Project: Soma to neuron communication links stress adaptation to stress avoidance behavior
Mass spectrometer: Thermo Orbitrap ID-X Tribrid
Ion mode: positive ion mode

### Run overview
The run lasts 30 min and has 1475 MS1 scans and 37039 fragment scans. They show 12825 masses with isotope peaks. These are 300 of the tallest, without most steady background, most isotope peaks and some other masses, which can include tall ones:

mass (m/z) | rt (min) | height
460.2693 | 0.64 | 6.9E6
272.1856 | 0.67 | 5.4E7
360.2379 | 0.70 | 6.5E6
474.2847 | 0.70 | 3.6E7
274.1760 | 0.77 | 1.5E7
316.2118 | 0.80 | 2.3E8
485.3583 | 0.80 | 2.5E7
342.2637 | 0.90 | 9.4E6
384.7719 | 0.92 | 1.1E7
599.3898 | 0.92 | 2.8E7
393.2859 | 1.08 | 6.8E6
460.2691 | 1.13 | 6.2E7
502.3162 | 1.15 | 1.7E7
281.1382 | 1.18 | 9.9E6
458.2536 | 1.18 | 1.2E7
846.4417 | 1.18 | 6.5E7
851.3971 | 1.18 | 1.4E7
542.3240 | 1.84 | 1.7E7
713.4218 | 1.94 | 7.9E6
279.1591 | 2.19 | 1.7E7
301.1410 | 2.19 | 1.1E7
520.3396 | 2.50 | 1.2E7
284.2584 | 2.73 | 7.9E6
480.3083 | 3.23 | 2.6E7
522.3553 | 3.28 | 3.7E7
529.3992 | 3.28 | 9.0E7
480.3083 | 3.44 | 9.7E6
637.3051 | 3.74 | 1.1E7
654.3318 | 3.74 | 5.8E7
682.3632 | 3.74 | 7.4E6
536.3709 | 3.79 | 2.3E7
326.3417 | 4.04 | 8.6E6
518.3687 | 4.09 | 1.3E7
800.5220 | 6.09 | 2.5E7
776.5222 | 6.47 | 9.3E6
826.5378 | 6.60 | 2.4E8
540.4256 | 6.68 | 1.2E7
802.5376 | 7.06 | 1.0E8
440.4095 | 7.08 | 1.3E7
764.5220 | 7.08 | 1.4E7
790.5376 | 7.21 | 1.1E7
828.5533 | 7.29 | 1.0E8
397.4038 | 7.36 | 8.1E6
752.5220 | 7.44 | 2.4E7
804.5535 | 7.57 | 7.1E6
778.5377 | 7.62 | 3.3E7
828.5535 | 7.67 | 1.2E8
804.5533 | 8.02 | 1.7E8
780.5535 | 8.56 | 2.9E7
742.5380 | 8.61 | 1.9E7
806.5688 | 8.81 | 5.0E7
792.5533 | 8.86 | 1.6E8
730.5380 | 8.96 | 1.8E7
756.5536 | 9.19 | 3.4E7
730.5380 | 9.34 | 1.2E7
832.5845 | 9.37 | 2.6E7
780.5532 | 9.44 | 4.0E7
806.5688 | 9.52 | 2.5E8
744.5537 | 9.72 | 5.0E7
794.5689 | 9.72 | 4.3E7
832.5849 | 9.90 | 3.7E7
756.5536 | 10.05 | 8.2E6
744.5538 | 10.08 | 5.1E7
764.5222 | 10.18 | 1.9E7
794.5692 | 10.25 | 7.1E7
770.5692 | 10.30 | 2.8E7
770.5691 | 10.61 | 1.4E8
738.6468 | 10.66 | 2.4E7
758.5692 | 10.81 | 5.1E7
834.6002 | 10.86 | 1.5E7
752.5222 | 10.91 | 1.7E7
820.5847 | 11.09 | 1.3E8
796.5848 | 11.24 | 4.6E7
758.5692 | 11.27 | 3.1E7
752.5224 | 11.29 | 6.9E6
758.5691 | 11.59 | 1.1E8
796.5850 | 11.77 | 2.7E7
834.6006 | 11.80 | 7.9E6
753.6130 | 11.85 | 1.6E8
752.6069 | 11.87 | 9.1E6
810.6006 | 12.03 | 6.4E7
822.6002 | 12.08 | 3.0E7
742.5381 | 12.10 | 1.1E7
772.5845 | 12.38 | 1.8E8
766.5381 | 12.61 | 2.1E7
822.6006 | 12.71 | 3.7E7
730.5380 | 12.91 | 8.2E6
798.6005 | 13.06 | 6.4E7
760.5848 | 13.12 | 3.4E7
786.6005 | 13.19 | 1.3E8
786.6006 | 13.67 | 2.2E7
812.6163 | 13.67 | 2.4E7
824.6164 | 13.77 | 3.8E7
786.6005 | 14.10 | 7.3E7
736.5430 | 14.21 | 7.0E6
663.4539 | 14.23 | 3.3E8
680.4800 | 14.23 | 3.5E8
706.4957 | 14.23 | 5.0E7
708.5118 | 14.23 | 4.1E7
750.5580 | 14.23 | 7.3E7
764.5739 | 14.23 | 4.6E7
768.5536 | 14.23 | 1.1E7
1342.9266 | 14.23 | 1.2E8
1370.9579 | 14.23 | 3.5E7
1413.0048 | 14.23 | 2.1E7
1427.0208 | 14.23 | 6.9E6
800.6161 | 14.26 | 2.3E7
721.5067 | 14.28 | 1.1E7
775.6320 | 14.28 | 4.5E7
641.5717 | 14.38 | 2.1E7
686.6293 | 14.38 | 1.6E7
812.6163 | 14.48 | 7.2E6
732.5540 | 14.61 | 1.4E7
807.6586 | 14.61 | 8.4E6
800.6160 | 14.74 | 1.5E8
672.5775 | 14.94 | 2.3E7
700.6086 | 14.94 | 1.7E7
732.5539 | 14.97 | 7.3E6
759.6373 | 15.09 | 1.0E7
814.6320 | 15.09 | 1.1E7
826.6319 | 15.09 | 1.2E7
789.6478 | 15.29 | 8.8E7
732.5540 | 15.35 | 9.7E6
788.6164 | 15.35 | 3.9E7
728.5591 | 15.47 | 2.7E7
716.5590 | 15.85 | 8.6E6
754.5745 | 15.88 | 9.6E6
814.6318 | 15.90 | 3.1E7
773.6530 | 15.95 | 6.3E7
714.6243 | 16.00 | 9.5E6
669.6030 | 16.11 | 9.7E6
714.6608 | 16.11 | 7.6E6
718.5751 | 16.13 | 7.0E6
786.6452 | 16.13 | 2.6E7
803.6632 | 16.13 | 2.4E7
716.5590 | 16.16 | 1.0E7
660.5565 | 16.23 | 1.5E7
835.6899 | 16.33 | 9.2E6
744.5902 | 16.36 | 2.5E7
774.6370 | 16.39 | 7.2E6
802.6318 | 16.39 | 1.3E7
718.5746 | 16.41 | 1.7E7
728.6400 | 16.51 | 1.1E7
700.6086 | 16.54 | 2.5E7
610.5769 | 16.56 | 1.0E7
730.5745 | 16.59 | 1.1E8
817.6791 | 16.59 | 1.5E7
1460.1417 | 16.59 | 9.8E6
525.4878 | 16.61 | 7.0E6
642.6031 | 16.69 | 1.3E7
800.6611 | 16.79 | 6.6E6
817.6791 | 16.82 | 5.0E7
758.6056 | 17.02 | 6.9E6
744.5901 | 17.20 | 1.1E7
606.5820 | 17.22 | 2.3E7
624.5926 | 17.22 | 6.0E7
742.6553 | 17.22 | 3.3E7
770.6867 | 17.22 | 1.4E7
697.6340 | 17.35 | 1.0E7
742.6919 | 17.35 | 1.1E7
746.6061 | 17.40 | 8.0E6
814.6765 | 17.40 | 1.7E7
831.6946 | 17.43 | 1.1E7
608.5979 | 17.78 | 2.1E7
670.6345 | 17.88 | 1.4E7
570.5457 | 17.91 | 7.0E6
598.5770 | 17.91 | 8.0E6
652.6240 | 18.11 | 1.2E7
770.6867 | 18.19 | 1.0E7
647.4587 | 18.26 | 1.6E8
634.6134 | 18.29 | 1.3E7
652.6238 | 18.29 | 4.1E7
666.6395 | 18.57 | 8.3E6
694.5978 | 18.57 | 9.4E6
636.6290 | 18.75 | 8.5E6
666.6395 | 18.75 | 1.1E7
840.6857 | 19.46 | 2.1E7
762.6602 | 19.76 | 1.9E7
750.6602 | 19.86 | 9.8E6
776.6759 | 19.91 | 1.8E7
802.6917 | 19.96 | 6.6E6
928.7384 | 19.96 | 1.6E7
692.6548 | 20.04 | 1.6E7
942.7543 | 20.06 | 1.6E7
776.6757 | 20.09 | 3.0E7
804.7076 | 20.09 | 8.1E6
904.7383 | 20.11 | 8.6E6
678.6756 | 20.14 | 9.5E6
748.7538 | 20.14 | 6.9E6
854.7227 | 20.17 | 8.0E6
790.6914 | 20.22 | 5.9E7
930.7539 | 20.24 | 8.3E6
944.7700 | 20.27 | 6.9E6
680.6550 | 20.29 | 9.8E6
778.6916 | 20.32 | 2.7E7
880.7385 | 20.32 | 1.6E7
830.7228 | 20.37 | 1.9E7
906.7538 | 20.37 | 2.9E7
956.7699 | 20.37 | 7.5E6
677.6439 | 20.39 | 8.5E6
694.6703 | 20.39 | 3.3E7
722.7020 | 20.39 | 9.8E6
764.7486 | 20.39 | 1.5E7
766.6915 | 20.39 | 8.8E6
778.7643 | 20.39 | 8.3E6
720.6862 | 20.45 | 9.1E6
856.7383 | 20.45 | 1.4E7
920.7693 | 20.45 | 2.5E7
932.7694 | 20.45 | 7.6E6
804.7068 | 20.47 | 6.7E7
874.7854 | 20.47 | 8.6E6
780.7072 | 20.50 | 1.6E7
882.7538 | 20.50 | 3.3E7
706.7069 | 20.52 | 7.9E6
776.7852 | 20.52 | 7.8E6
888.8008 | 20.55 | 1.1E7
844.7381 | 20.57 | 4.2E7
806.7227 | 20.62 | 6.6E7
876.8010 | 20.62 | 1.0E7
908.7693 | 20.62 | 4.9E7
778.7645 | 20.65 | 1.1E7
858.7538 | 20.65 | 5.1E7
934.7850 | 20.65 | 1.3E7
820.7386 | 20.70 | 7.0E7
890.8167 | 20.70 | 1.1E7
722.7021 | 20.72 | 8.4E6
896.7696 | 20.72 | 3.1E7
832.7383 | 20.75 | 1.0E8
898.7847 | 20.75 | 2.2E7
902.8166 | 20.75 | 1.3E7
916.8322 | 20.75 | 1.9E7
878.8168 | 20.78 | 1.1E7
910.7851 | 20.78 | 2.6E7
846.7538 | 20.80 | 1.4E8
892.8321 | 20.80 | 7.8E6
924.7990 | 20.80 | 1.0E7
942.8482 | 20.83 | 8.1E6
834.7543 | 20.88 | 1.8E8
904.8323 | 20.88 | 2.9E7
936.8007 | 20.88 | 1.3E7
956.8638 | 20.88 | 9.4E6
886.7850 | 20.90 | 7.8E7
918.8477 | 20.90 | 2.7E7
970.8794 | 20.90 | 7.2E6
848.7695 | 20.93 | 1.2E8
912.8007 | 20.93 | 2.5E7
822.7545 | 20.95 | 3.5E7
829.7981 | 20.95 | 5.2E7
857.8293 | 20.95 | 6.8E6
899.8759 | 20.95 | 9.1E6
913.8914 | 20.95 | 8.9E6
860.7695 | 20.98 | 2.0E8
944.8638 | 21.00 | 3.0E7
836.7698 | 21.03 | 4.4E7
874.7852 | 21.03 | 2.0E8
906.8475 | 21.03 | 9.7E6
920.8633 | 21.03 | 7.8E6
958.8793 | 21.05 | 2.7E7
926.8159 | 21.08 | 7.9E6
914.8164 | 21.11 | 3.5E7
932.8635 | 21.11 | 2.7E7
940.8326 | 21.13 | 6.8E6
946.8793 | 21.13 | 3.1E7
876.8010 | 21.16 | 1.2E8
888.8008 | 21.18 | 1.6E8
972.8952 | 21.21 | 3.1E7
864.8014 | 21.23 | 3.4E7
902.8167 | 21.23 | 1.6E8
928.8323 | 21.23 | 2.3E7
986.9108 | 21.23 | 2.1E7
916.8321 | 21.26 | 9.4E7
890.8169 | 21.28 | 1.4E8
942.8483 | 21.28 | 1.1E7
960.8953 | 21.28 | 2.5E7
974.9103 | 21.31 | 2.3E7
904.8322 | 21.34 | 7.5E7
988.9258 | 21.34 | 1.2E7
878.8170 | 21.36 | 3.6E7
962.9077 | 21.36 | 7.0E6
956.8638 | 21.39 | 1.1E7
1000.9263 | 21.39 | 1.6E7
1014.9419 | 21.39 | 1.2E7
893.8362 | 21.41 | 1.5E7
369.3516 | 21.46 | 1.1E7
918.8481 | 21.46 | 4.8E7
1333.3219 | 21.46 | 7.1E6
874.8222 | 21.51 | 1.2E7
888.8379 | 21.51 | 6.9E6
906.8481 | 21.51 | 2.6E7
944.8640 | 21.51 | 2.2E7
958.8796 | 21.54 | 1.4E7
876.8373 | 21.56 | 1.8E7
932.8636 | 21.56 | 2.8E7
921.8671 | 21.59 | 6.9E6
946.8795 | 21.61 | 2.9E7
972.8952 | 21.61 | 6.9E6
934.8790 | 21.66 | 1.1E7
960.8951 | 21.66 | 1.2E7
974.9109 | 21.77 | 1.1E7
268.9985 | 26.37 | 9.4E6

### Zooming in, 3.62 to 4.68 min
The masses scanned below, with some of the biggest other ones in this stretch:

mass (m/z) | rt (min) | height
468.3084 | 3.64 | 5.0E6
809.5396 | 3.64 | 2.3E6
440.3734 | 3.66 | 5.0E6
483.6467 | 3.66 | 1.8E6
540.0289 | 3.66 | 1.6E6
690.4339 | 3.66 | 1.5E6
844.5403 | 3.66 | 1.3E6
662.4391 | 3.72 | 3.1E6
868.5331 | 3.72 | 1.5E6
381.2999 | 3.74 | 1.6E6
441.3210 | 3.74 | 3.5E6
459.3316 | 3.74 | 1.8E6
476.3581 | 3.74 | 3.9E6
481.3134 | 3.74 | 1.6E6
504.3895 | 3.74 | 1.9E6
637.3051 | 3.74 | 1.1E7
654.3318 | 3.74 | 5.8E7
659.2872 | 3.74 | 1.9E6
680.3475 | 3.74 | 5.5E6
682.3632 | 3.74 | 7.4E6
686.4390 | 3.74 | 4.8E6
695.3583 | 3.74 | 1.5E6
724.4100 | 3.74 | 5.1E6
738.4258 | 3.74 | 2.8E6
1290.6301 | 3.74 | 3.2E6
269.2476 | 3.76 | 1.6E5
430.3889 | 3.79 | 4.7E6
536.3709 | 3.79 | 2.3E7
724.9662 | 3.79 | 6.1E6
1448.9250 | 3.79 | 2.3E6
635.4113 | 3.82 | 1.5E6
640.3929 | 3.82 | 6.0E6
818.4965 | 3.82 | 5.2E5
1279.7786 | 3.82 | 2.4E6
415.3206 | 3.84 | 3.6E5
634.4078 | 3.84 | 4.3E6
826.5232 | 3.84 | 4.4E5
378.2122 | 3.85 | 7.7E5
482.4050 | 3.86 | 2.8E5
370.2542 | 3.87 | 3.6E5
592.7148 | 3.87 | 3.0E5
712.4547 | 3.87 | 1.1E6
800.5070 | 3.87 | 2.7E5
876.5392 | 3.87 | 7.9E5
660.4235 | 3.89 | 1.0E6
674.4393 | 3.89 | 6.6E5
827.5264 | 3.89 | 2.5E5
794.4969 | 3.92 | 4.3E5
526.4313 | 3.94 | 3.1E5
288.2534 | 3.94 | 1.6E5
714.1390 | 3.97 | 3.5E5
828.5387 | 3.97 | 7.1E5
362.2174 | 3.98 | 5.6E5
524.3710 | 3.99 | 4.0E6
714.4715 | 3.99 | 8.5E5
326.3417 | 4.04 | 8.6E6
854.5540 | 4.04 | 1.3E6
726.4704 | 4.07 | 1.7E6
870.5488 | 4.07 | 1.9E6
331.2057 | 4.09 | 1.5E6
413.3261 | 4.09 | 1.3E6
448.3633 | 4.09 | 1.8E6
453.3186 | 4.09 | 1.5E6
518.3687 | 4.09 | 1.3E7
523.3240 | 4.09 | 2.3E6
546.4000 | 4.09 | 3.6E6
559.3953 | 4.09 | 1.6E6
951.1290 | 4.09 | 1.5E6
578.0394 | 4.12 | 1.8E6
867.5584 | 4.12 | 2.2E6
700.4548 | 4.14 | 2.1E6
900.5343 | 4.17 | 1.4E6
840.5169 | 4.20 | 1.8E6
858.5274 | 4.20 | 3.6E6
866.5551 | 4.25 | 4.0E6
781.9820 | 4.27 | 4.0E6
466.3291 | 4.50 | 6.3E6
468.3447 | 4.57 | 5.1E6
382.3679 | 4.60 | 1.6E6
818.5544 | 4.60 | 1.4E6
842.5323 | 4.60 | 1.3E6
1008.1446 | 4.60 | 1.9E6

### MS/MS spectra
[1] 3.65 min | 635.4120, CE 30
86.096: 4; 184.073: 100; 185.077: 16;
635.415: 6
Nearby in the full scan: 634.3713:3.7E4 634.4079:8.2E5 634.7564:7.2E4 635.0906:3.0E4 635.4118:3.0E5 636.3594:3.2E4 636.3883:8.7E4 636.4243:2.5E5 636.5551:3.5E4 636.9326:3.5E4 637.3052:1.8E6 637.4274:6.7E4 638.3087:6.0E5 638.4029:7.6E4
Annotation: A weak lead: PS 26:0, C32H62NO10P, [M+H-H2O]+. What was isolated is the M+1 isotope of that ion. (p = 0.67)

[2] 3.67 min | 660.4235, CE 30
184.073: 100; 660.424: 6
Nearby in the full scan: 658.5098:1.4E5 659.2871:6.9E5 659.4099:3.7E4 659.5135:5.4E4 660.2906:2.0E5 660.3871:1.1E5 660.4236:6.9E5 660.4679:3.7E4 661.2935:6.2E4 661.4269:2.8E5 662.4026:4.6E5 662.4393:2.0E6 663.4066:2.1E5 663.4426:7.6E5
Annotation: A weak lead: PS 28:1, C34H64NO10P, [M+H-H2O]+. This scan alone may not settle the call. (p = 0.65).
Peak formulas, by exact mass:
  184.073 C5H15NO4P+
  660.424 C34H63NO9P+ precursor

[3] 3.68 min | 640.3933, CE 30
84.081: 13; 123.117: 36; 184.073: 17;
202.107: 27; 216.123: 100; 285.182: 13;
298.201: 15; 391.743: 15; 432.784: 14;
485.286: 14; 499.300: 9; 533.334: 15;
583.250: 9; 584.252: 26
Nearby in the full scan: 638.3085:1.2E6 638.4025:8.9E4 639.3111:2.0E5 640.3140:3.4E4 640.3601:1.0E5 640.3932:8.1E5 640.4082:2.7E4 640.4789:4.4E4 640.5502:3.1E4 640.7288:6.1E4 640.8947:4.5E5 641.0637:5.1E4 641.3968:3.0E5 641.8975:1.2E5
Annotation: Low-mass fragments fit 123.117 C9H15+, 84.081 C5H10N+. No confident formula. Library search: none.

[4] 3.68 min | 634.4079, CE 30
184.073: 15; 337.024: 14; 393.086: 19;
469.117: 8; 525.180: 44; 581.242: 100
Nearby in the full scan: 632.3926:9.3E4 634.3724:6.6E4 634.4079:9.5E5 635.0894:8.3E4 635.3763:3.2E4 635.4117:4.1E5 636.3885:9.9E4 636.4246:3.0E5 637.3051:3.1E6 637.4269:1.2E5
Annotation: Tentative composition C32H61NO9P+. This scan alone may not settle the call. Much of the strong signal is not assigned to this ion.

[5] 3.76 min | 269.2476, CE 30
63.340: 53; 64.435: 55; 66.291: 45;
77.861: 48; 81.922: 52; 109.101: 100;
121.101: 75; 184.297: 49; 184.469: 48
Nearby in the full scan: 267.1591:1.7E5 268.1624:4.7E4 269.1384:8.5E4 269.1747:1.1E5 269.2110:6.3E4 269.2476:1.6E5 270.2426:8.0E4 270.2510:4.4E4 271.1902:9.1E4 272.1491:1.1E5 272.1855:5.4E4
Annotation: Tentative composition C17H33O2+. Much of the strong signal is not assigned to this ion. The spectrum may be mixed.

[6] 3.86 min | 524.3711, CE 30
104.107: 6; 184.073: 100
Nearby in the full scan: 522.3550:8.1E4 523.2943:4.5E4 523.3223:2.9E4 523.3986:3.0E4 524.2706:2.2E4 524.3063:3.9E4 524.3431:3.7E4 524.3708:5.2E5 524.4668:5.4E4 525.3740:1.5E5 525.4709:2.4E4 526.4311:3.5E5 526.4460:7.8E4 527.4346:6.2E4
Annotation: Ion formula C26H55NO7P+; adduct and structure open. (p = 1.00). Likely class: Glycerophospholipids.
Peak formulas, by exact mass:
  104.107 C5H14NO+
  184.073 C5H15NO4P+

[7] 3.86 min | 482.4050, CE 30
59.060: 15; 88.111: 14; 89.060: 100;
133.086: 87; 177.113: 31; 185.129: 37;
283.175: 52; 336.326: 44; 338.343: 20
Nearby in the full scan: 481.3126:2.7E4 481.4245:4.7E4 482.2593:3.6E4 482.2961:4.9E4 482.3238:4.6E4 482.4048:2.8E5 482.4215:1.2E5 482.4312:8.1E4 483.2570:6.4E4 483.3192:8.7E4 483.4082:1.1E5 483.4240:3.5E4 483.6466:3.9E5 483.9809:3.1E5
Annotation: Ion formula C25H56NO7+; adduct and structure open. (p = 0.98). Likely class: Organooxygen compounds.
Peak formulas, by exact mass:
  283.175 C12H27O7+
  336.326 C22H42NO+

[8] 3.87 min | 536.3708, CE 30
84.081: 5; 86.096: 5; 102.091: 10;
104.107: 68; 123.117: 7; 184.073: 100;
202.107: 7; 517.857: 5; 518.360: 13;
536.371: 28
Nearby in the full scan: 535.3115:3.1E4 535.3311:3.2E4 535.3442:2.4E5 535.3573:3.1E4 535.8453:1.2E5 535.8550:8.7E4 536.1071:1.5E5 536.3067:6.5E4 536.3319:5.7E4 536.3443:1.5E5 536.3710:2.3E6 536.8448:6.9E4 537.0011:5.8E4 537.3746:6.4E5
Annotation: Level 3: LPC 19:1 | C27H54NO7P | [M+H]+. Double-bond position and branching are not determined.
Peak formulas, by exact mass:
  84.081 C5H10N+
  86.096 C5H12N+
  102.091 C5H12NO+
  104.107 C5H14NO+
  123.117 C9H15+
  184.073 C5H15NO4P+
  202.107 C9H16NO4+
  518.360 C27H53NO6P+ (H2O lost)
  536.371 C27H55NO7P+ precursor

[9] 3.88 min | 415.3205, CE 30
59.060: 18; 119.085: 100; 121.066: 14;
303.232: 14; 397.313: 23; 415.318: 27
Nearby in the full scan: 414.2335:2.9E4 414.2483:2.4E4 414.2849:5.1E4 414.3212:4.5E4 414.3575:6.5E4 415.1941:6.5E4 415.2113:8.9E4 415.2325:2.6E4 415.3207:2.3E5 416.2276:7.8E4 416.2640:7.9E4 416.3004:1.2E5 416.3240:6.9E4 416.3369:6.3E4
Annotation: Ion formula C27H43O3+; adduct and structure open. (p = 0.99).
Chance of each structure for C27H42O3 [M+H]+:
  delta7-Dafachronic acid, CC(CCCC(C)C1CCC2C3=CCC4CC(=O)CCC4(C)C3CCC21C)C(=O)O (6%)
  CC(C)CCCC1C(=O)OCC23CC=C4C(CCC5CC(O)CCC45C)C2CCC13 (5%)
  not listed (89%)
Peak formulas, by exact mass:
  119.085 C9H11+
  303.232 C20H31O2+
  415.318 C27H43O3+ precursor

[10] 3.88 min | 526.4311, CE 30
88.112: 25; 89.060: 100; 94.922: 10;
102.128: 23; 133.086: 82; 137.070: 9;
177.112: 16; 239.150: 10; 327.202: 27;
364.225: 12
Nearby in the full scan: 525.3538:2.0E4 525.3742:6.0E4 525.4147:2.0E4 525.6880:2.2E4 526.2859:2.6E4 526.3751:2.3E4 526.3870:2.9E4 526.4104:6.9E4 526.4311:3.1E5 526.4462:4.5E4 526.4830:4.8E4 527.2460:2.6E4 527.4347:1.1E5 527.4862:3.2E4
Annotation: Ion formula C27H60NO8+; adduct and structure open. (p = 0.99). Likely class: Organooxygen compounds.
Peak formulas, by exact mass:
  327.202 C14H31O8+

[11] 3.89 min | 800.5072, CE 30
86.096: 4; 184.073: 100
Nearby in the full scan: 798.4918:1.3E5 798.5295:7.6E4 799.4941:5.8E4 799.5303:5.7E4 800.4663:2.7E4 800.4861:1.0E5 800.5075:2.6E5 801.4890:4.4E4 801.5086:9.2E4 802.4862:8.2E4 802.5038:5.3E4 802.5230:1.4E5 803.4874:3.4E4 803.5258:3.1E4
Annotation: Ion formula C42H75NO11P+; adduct and structure open. (p = 0.94).
Peak formulas, by exact mass:
  86.096 C5H12N+
  184.073 C5H15NO4P+

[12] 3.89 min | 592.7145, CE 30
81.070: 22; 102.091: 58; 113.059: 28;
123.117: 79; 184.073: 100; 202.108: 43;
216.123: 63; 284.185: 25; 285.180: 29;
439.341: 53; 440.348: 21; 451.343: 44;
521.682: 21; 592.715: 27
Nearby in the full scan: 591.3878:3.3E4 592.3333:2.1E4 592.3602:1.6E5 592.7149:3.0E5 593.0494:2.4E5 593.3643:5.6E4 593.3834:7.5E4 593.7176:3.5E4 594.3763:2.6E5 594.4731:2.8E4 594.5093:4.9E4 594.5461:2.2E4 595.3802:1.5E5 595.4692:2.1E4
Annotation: Low-mass fragments fit 123.117 C9H15+, 113.059 C6H9O2+, 102.091 C5H12NO+, 81.070 C6H9+. No confident formula. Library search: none. The spectrum may be mixed.

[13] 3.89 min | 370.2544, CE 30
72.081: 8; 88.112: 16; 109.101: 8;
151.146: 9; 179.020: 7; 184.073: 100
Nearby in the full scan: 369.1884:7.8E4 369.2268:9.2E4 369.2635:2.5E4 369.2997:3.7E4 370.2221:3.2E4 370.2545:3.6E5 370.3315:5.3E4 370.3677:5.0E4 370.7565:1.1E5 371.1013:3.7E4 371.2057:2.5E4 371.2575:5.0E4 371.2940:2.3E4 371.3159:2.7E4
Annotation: Low-mass fragments fit 88.112 C5H14N+, 72.081 C4H10N+. No confident formula. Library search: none.

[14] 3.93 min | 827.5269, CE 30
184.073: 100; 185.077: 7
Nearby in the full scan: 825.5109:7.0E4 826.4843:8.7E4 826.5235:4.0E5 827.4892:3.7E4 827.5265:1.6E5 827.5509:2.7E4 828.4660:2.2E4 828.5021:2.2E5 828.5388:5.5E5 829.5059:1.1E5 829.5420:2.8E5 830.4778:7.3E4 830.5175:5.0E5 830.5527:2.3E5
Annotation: Tentative composition C44H77NO11P+. What was isolated is the M+1 isotope of that ion. (p = 0.63)

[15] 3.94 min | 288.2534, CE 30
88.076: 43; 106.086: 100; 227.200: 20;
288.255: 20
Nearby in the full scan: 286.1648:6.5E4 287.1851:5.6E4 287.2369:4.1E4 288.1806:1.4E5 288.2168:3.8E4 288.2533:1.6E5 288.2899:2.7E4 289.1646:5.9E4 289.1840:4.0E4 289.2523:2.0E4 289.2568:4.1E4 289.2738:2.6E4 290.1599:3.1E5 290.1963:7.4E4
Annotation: Lauryl diethanolamide, CCCCCCCCCCCC(=O)N(CCO)CCO or a close isomer (C16H33NO3, [M+H]+). (p = 0.99). Likely class: Fatty Acyls.
Chance of each structure for C16H33NO3 [M+H]+:
  Lauryl diethanolamide, CCCCCCCCCCCC(=O)N(CCO)CCO (16%)
  not listed (84%)
Peak formulas, by exact mass:
  88.076 C4H10NO+
  106.086 C4H12NO2+
  227.200 C14H27O2+ (C2H7NO lost)
  288.255 C16H34NO3+ precursor

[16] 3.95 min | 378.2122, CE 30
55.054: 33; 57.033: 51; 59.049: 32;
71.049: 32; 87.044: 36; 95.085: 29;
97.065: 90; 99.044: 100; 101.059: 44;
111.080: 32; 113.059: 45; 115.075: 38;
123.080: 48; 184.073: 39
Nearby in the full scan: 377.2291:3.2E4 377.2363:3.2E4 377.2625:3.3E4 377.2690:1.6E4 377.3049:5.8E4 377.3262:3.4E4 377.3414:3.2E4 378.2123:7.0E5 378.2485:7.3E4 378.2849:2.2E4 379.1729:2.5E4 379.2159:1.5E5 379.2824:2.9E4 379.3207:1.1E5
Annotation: Level 4: C17H32NO8+.
Peak formulas, by exact mass:
  55.054 C4H7+
  57.033 C3H5O+
  59.049 C3H7O+
  71.049 C4H7O+
  87.044 C4H7O2+
  95.085 C7H11+
  97.065 C6H9O+
  99.044 C5H7O2+
  101.059 C5H9O2+
  111.080 C7H11O+
  113.059 C6H9O2+
  115.075 C6H11O2+
  123.080 C8H11O+

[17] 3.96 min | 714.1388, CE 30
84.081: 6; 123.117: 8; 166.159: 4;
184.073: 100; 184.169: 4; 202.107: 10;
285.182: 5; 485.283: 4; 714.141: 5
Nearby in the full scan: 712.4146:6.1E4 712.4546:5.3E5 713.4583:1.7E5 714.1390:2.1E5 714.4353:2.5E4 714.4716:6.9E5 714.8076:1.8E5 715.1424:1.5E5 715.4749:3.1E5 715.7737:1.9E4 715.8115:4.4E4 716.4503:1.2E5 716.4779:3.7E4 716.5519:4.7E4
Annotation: Low-mass fragments fit 123.117 C9H15+, 84.081 C5H10N+. No confident formula. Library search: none. The spectrum may be mixed.

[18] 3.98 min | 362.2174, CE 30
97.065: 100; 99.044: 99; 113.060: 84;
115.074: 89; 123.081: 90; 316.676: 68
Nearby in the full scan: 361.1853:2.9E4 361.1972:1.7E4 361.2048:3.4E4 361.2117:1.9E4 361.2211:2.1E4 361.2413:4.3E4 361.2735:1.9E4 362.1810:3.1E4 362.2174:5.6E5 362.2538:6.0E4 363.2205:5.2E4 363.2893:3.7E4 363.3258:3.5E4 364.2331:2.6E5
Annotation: Ion formula C17H32NO7+; adduct and structure open. (p = 0.97).
Chance of each structure for C17H28O7 [M+NH4]+:
  [6-oxo-6-(2-prop-2-enoyloxyethoxy)hexyl] 6-hydroxyhexanoate, C=CC(=O)OCCOC(=O)CCCCCOC(=O)CCCCCO (11%)
  C=CC(=O)OCCCOC(C1COC(C)(C)O1)C1COC(C)(C)O1 (4%)
  not listed (85%)
Peak formulas, by exact mass:
  97.065 C6H9O+
  99.044 C5H7O2+
  113.060 C6H9O2+
  115.074 C6H11O2+
  123.081 C8H11O+

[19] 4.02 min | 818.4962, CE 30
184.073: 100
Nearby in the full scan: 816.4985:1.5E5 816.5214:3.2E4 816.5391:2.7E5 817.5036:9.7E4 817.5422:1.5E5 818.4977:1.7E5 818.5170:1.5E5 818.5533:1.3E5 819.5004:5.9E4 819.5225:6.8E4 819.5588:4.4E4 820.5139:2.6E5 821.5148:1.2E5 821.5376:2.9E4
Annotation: Ion formula C43H74NNaO10P+; adduct and structure open. This ion alone may not settle the call. (p = 0.90)

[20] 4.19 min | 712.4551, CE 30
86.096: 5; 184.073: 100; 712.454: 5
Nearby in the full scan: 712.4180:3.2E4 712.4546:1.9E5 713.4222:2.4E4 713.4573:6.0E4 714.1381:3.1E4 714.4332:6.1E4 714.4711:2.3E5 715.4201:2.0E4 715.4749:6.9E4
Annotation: A weak lead: PS O-32:5, C38H66NO9P, [M+H]+. This scan alone may not settle the call. (p = 0.59).
Peak formulas, by exact mass:
  86.096 C5H12N+
  184.073 C5H15NO4P+
  712.454 C38H67NO9P+ precursor

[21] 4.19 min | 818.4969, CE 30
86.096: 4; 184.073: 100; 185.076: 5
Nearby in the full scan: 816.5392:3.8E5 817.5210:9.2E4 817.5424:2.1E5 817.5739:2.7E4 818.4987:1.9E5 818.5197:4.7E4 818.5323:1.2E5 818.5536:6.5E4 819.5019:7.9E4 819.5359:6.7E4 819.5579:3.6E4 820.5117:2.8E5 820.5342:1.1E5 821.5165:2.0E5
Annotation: Tentative composition C43H74NNaO10P+. (p = 0.86) Likely class: Glycerophospholipids. This ion alone may not settle the call. The spectrum may be mixed.
Peak formulas, by exact mass:
  86.096 C5H12N+

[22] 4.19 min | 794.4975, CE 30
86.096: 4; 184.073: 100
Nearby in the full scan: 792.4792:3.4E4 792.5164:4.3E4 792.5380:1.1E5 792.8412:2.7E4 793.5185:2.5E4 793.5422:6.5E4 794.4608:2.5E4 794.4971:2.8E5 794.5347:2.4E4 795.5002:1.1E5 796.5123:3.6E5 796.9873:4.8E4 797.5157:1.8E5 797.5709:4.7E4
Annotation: Likely the lipid PS 37:6 (C43H72NO10P, [M+H]+). (p = 0.70).
Peak formulas, by exact mass:
  86.096 C5H12N+
  184.073 C5H15NO4P+

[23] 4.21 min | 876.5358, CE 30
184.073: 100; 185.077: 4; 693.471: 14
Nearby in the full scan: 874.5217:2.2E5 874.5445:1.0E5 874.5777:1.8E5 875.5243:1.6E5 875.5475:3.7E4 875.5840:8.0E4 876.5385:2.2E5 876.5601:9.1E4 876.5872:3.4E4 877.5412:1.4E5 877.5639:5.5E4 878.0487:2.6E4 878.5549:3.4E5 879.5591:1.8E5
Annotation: Tentative composition C46H80NNaO11P+. This ion alone may not settle the call. (p = 0.70)

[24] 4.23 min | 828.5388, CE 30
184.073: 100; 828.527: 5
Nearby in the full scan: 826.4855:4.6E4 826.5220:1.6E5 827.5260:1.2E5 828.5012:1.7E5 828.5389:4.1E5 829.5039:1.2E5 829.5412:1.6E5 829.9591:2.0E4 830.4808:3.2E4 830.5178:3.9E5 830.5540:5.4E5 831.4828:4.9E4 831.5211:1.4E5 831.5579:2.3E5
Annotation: Tentatively CCCCCC=CCC1C(=CC2OC2CCCC(=O)OC(COC(=O)CCCCCCCCCCCCCCC)COP(=O)([O-])OCC[N+](C)(C)C)C(=O)CC1O or a related isomer (C44H78NO11P, [M+H]+). (p = 0.50). Likely class: Glycerophospholipids.
Chance of each structure for C44H78NO11P [M+H]+:
  CCCCCC=CCC1C(=CC2OC2CCCC(=O)OC(COC(=O)CCCCCCCCCCCCCCC)COP(=O)([O-])OCC[N+](C)(C)C)C(=O)CC1O (41%)
  CCCCCCC=CCCCCCCCC(=O)OCC(COP(=O)([O-])OCC[N+](C)(C)C)OC(=O)CCCC=CCC1C(=O)CC(O)C1C=CC(O)CCCCC (3%)
  not listed (56%)
Peak formulas, by exact mass:
  184.073 C5H15NO4P+
  828.527 C44H79NO11P+ precursor

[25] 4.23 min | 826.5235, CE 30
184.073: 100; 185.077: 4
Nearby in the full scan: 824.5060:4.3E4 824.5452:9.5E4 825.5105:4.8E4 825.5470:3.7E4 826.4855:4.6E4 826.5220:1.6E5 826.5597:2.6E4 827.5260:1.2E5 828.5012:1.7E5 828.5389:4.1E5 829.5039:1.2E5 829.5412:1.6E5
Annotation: Tentative composition C44H77NO11P+. This scan alone may not settle the call. (p = 0.70).
Peak formulas, by exact mass:
  184.073 C5H15NO4P+

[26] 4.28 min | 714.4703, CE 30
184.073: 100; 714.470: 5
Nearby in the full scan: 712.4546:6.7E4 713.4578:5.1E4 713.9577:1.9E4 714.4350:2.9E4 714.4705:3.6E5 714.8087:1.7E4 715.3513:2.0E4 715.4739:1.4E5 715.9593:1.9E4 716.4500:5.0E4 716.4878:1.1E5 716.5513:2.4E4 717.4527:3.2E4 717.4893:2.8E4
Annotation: Likely the lipid PS 32:2 (C38H70NO10P, [M+H-H2O]+). This scan alone may not settle the call. (p = 0.70).
Peak formulas, by exact mass:
  184.073 C5H15NO4P+
  714.470 C38H69NO9P+ precursor

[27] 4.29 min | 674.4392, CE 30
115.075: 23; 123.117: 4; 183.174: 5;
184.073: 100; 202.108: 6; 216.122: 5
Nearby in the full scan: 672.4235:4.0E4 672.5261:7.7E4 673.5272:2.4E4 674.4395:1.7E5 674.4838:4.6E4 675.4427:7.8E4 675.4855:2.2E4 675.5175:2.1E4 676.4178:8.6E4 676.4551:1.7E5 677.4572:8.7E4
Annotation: Tentative composition C35H65NO9P+. (p = 0.74). Likely class: Glycerophospholipids.
Peak formulas, by exact mass:
  115.075 C6H11O2+
  123.117 C9H15+
  183.174 C12H23O+
  184.073 C5H15NO4P+
  202.108 C9H16NO4+
  216.122 C10H18NO4+

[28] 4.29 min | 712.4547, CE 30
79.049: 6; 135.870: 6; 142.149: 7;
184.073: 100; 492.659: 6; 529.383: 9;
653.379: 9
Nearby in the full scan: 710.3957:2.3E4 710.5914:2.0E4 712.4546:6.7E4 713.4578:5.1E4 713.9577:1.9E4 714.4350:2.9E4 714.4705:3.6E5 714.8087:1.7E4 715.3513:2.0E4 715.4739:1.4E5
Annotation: A weak lead: PS O-32:5, C38H66NO9P, [M+H]+. This scan alone may not settle the call. (p = 0.59).
Peak formulas, by exact mass:
  184.073 C5H15NO4P+
  653.379 C35H58O9P+ (C3H9N lost)

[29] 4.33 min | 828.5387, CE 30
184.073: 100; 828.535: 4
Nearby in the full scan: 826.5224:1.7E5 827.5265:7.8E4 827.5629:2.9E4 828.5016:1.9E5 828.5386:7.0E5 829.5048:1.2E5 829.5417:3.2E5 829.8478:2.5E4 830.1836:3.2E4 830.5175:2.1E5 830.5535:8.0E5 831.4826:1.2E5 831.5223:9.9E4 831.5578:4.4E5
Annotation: Tentatively CCCCCC=CCC1C(=CC2OC2CCCC(=O)OC(COC(=O)CCCCCCCCCCCCCCC)COP(=O)([O-])OCC[N+](C)(C)C)C(=O)CC1O or a related isomer (C44H78NO11P, [M+H]+). (p = 0.50). Likely class: Glycerophospholipids.
Chance of each structure for C44H78NO11P [M+H]+:
  CCCCCC=CCC1C(=CC2OC2CCCC(=O)OC(COC(=O)CCCCCCCCCCCCCCC)COP(=O)([O-])OCC[N+](C)(C)C)C(=O)CC1O (41%)
  CCCCCCC=CCCCCCCCC(=O)OCC(COP(=O)([O-])OCC[N+](C)(C)C)OC(=O)CCCC=CCC1C(=O)CC(O)C1C=CC(O)CCCCC (3%)
  not listed (56%)
Peak formulas, by exact mass:
  184.073 C5H15NO4P+
  828.535 C44H79NO11P+ precursor

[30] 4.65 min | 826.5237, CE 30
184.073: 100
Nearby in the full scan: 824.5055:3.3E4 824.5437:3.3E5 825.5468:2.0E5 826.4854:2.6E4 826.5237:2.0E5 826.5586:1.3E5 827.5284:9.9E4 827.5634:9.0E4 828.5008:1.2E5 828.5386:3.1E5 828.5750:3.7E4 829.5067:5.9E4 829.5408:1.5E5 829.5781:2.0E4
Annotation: Tentative composition C44H77NO11P+. (p = 0.65).
Peak formulas, by exact mass:
  184.073 C5H15NO4P+

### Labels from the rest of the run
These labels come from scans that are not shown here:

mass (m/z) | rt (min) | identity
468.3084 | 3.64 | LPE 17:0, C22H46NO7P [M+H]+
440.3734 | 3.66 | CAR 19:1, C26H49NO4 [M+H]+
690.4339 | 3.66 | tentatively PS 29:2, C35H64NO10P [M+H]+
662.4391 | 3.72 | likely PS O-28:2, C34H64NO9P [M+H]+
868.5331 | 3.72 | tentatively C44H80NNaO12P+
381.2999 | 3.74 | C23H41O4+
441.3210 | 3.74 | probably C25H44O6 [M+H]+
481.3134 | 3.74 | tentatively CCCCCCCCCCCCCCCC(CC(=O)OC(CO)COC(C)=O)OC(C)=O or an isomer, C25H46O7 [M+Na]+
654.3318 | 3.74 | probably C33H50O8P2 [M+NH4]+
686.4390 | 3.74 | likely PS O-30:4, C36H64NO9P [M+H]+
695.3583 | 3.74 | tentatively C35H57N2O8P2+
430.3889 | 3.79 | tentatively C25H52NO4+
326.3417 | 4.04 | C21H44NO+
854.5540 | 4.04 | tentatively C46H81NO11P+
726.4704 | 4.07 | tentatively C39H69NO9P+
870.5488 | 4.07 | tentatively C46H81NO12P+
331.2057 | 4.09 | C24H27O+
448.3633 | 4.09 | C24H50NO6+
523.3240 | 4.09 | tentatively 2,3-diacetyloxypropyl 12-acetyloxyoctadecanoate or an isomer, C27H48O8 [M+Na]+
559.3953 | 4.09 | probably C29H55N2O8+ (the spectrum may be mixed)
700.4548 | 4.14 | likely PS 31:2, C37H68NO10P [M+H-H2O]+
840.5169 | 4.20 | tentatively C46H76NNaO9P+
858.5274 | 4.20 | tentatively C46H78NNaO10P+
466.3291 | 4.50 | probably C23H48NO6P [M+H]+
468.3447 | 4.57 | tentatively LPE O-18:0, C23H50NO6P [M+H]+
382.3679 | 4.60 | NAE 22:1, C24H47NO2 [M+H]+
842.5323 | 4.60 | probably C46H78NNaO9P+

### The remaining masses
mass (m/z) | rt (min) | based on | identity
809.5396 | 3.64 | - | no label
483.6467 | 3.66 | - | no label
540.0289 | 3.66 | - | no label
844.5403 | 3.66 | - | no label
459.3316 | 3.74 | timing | probably [M+H]+ of the molecule that gives 481.3134 (C25H46O7)
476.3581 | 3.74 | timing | probably [M+NH4]+ of the molecule that gives 481.3134 (C25H46O7)
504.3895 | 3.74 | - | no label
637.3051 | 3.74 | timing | probably [M+H]+ of the molecule that gives 654.3318 (C33H50O8P2)
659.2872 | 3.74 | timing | probably [M+Na]+ of the molecule that gives 654.3318 (C33H50O8P2)
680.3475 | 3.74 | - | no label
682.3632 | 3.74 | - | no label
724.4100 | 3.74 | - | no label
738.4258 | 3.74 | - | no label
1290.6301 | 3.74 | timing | probably [2M+NH4]+ of the molecule that gives 654.3318 (C33H50O8P2)
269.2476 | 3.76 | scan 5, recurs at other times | tentatively C17H33O2+ (the spectrum may be mixed) (perhaps background, or a peak's tail)
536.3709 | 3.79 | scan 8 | LPC 19:1, C27H54NO7P [M+H]+
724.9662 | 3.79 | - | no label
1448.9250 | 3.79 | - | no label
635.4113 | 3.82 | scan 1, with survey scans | probably an isotope peak of 634.4078
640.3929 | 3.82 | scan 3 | no label
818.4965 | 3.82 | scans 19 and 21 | probably C43H74NNaO10P+
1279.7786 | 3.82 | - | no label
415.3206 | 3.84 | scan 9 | C27H43O3+
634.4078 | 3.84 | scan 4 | tentatively C32H61NO9P+ (the spectrum may be mixed)
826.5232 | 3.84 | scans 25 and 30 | tentatively C44H77NO11P+
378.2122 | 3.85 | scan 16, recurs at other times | C17H32NO8+ (perhaps background, or a peak's tail)
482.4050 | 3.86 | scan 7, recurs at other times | C25H56NO7+ (perhaps background, or a peak's tail)
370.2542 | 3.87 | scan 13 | no label
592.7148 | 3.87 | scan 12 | no label
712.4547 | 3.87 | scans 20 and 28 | tentatively PS O-32:5, C38H66NO9P [M+H]+
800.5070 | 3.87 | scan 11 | C42H75NO11P+
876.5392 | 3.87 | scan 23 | tentatively C46H80NNaO11P+
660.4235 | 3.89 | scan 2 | tentatively PS 28:1, C34H64NO10P [M+H-H2O]+
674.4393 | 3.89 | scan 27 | tentatively C35H65NO9P+
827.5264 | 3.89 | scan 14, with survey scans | probably an isotope peak of 826.5232
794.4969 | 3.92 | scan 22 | likely PS 37:6, C43H72NO10P [M+H]+
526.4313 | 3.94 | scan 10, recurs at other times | C27H60NO8+ (perhaps background, or a peak's tail)
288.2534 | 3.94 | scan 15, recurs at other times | Lauryl diethanolamide or an isomer, C16H33NO3 [M+H]+, usually a lab contaminant (perhaps background, or a peak's tail)
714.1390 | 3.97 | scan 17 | no label
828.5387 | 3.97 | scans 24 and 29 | tentatively CCCCCC=CCC1C(=CC2OC2CCCC(=O)OC(COC(=O)CCCCCCCCCCCCCCC)COP(=O)([O-])OCC[N+](C)(C)C)C(=O)CC1O or an isomer, C44H78NO11P [M+H]+
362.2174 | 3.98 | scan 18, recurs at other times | C17H32NO7+ (perhaps background, or a peak's tail)
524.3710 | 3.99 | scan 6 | C26H55NO7P+
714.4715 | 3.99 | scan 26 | likely PS 32:2, C38H70NO10P [M+H-H2O]+
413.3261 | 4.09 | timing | probably [M+H-H2O]+ of the molecule that gives 448.3633 (C24H46O6)
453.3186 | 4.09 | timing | probably [M+Na]+ of the molecule that gives 448.3633 (C24H46O6)
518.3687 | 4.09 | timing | probably [M+NH4]+ of the molecule that gives 523.3240 (C27H48O8)
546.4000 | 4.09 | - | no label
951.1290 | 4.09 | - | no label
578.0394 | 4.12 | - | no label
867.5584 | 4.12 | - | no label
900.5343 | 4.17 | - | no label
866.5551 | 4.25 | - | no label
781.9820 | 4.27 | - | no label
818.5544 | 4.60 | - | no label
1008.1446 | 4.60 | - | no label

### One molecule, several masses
- At 3.74 min, 3 masses probably come from one molecule, tentatively CCCCCCCCCCCCCCCC(CC(=O)OC(CO)COC(C)=O)OC(C)=O or an isomer (C25H46O7): 481.3134 [M+Na]+, 459.3316 [M+H]+ and 476.3581 [M+NH4]+.
- At 3.74 min, 4 masses probably come from one molecule, C33H50O8P2: 654.3318 [M+NH4]+, 637.3051 [M+H]+, 659.2872 [M+Na]+ and 1290.6301 [2M+NH4]+.
- At 4.09 min, 2 masses probably come from one molecule, tentatively 2,3-diacetyloxypropyl 12-acetyloxyoctadecanoate or an isomer (C27H48O8): 523.3240 [M+Na]+ and 518.3687 [M+NH4]+.
- At 4.09 min, 3 masses probably come from one molecule, C24H46O6: 448.3633 [M+NH4]+, 453.3186 [M+Na]+ and 413.3261 [M+H-H2O]+.